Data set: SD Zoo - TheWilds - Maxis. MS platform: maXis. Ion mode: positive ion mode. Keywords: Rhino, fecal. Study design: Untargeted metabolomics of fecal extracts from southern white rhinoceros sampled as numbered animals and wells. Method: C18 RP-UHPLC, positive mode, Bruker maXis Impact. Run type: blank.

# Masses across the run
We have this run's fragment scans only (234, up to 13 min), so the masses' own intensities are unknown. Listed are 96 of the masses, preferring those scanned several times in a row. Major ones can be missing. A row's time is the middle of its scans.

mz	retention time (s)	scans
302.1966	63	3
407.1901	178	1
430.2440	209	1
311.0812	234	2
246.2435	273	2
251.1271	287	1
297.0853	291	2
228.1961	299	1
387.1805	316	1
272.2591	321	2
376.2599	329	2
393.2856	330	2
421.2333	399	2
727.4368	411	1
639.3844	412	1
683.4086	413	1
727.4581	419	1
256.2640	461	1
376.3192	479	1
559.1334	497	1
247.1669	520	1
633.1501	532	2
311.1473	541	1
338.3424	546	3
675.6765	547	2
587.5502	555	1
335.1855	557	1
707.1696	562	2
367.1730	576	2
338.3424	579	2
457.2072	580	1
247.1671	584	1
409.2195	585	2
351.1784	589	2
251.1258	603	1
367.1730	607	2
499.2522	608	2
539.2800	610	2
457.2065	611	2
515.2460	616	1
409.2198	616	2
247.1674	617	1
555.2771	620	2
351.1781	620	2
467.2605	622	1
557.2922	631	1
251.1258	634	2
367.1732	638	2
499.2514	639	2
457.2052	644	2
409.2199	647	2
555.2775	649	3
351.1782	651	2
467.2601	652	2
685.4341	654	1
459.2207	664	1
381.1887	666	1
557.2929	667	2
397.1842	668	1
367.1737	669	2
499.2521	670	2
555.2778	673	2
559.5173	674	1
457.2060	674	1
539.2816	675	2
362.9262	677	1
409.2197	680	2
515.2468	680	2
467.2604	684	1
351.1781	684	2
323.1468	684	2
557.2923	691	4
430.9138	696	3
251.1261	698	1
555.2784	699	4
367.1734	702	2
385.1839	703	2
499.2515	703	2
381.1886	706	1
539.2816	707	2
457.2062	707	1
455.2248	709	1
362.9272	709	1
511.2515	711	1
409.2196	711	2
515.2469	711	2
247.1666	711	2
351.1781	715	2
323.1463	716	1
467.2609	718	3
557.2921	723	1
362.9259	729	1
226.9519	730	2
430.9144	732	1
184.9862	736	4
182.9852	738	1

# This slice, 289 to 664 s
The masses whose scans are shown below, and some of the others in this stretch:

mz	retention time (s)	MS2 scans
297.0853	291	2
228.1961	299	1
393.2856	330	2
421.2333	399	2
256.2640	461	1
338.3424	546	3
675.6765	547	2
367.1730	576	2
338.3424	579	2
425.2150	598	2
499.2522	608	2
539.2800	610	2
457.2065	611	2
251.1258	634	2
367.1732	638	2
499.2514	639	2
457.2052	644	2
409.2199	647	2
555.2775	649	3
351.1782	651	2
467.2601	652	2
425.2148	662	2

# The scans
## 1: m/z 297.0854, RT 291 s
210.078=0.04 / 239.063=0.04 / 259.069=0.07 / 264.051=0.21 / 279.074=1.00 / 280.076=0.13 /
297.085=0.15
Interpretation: Neutral formula C14H11F3N2O2 ([M+H]+); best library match Flunixin, SMILES c1(C(F)(F)F)cccc(Nc2ncccc2C(=O)O)c1C. Isomers are not excluded.
Assigned peaks:
239.063 C11H9F2N2O2+ (C3H3F lost)
279.074 C14H10F3N2O+ (H2O lost)
297.085 C14H12F3N2O2+ (precursor)

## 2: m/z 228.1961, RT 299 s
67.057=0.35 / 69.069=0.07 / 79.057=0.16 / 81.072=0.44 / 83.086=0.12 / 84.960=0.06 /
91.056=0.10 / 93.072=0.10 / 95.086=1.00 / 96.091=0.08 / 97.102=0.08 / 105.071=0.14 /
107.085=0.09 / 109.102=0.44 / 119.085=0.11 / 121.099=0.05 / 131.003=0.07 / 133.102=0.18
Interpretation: The ion is C13H26NO2+. Estimated probability 1.00.
Assigned peaks:
69.069 C5H9+ (C8H17NO2 lost)
81.072 C6H9+ (C7H17NO2 lost)
83.086 C6H11+ (C7H15NO2 lost)
95.086 C7H11+ (C6H15NO2 lost)
97.102 C7H13+ (C6H13NO2 lost)
105.071 C8H9+
107.085 C8H11+
109.102 C8H13+ (C5H13NO2 lost)
119.085 C9H11+
133.102 C10H13+

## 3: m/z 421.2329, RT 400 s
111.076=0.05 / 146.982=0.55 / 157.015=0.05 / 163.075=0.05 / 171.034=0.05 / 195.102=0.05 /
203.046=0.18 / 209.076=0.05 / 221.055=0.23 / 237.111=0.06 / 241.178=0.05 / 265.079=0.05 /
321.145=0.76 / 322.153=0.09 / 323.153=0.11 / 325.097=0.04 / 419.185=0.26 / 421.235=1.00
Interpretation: Likely formula C18H39O7P ([M+Na]+, ion C18H39NaO7P+). Estimated probability 0.95. Likely class: Organic phosphoric acids and derivatives.
Possible structures for C18H39O7P [M+Na]+ (probability):
Tri(butoxyethyl)phosphate, CCCCOCCOP(=O)(OCCOCCCC)OCCOCCCC, p=0.16
not listed, p=0.84
Assigned peaks:
146.982 C2H5NaO4P+
203.046 C6H13NaO4P+
221.055 C6H15NaO5P+
241.178 C12H26NaO3+ (C6H13O4P lost)
321.145 C12H27NaO6P+ (C6H12O lost)
421.235 C18H39NaO7P+ (precursor)

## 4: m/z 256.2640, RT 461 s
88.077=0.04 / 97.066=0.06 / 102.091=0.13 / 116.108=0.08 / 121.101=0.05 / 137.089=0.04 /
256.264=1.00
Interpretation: Likely formula C16H33NO ([M+H]+, ion C16H34NO+). Estimated probability 0.92. Likely class: Fatty Acyls.
Assigned peaks:
97.066 C6H9O+
102.091 C5H12NO+ (C11H22 lost)
116.108 C6H14NO+ (C10H20 lost)
121.101 C9H13+
256.264 C16H34NO+ (precursor)

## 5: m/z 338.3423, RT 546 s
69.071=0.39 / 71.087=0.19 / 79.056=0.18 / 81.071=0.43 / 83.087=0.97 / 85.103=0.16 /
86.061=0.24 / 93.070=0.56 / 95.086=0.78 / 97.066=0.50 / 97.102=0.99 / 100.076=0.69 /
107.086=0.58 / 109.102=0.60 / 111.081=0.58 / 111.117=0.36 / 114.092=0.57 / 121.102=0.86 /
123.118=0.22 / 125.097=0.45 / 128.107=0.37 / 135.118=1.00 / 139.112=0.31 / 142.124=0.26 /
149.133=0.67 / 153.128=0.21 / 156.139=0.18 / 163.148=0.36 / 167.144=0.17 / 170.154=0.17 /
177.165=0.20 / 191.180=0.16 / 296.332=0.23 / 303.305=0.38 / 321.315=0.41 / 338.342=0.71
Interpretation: The ion is C22H44NO+. Estimated probability 1.00.
Assigned peaks:
69.071 C5H9+
79.056 C6H7+
81.071 C6H9+
83.087 C6H11+
85.103 C6H13+
86.061 C4H8NO+
93.070 C7H9+
95.086 C7H11+
97.066 C6H9O+
97.102 C7H13+
100.076 C5H10NO+
107.086 C8H11+
109.102 C8H13+
111.081 C7H11O+
111.117 C8H15+
114.092 C6H12NO+
121.102 C9H13+
123.118 C9H15+
125.097 C8H13O+
128.107 C7H14NO+
135.118 C10H15+
139.112 C9H15O+ (C13H29N lost)
142.124 C8H16NO+ (C14H28 lost)
149.133 C11H17+
153.128 C10H17O+ (C12H27N lost)
156.139 C9H18NO+ (C13H26 lost)
163.148 C12H19+
167.144 C11H19O+ (C11H25N lost)
170.154 C10H20NO+ (C12H24 lost)
177.165 C13H21+
296.332 C20H42N+ (C2H2O lost)
303.305 C22H39+ (H2O + NH3 lost)
321.315 C22H41O+ (NH3 lost)
338.342 C22H44NO+ (precursor)

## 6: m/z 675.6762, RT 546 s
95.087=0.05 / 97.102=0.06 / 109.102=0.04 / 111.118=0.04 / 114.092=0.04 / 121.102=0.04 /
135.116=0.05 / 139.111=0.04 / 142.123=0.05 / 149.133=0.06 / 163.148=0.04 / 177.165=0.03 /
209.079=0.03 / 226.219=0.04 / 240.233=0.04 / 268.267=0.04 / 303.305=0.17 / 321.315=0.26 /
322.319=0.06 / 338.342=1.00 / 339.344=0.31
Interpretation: The ion is C44H87N2O2+. Estimated probability 0.99. Likely class: Fatty Acyls.
Assigned peaks:
97.102 C7H13+
135.116 C10H15+
142.123 C8H16NO+
149.133 C11H17+
163.148 C12H19+
303.305 C22H39+
321.315 C22H41O+
338.342 C22H44NO+

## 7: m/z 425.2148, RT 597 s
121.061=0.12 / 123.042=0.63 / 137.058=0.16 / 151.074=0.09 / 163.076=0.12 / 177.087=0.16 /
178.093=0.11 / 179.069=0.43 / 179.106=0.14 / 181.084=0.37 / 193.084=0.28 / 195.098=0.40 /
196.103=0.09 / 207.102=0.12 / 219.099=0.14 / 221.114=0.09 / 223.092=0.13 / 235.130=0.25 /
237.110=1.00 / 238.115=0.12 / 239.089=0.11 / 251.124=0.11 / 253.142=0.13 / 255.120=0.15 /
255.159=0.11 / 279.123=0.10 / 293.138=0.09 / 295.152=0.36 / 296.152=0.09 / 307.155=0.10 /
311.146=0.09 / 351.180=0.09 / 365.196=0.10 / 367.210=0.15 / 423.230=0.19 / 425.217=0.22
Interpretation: Likely formula C20H34O8 ([M+Na]+, ion C20H34NaO8+). Estimated probability 0.90.
Assigned peaks:
151.074 C7H12NaO2+
163.076 C10H11O2+
179.106 C11H15O2+
207.102 C12H15O3+
219.099 C11H16NaO3+
221.114 C11H18NaO3+
239.089 C10H16NaO5+ (C10H18O3 lost)
253.142 C12H22NaO4+ (C8H12O4 lost)
255.120 C11H20NaO5+ (C9H14O3 lost)
279.123 C13H20NaO5+ (C7H14O3 lost)
293.138 C14H22NaO5+ (C6H12O3 lost)
311.146 C14H24NaO6+ (C6H10O2 lost)
425.217 C20H34NaO8+ (precursor)

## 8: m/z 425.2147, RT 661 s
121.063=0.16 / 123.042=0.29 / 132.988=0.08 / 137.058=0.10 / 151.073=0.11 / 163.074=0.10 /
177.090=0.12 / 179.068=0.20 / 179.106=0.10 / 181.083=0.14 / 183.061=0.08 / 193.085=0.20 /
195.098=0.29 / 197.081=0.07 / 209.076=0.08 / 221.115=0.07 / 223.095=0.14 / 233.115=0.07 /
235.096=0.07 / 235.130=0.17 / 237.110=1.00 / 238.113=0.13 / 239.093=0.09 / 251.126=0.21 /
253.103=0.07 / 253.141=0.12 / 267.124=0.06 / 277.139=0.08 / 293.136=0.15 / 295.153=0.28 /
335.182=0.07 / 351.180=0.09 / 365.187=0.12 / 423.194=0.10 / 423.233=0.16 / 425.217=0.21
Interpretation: Likely formula C20H34O8 ([M+Na]+, ion C20H34NaO8+). Estimated probability 0.90.
Assigned peaks:
151.073 C7H12NaO2+
163.074 C8H12NaO2+
221.115 C11H18NaO3+
233.115 C12H18NaO3+ (C8H16O5 lost)
235.096 C11H16NaO4+ (C9H18O4 lost)
239.093 C12H15O5+
253.141 C12H22NaO4+ (C8H12O4 lost)
267.124 C14H19O5+
293.136 C14H22NaO5+ (C6H12O3 lost)
335.182 C17H28NaO5+ (C3H6O3 lost)
425.217 C20H34NaO8+ (precursor)

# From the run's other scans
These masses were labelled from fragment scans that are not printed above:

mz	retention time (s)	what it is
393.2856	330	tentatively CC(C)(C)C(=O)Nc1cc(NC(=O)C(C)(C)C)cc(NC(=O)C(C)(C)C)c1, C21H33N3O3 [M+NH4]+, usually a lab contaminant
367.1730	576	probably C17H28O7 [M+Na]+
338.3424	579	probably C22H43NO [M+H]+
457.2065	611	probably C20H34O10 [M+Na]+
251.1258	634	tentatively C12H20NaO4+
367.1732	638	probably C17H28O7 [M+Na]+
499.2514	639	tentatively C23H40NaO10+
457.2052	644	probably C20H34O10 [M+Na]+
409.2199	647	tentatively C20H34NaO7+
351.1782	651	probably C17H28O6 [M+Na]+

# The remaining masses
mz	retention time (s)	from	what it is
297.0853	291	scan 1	putatively Flunixin, C14H11F3N2O2 [M+H]+
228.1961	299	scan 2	C13H26NO2+
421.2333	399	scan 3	probably C18H39O7P [M+Na]+
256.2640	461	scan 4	probably C16H33NO [M+H]+
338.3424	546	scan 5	C22H44NO+
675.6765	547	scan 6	C44H87N2O2+
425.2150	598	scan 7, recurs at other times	probably C20H34O8 [M+Na]+ (perhaps background, or a peak's tail)
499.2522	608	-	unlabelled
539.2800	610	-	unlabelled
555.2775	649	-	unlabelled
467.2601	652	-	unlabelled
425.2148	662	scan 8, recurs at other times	probably C20H34O8 [M+Na]+ (perhaps background, or a peak's tail)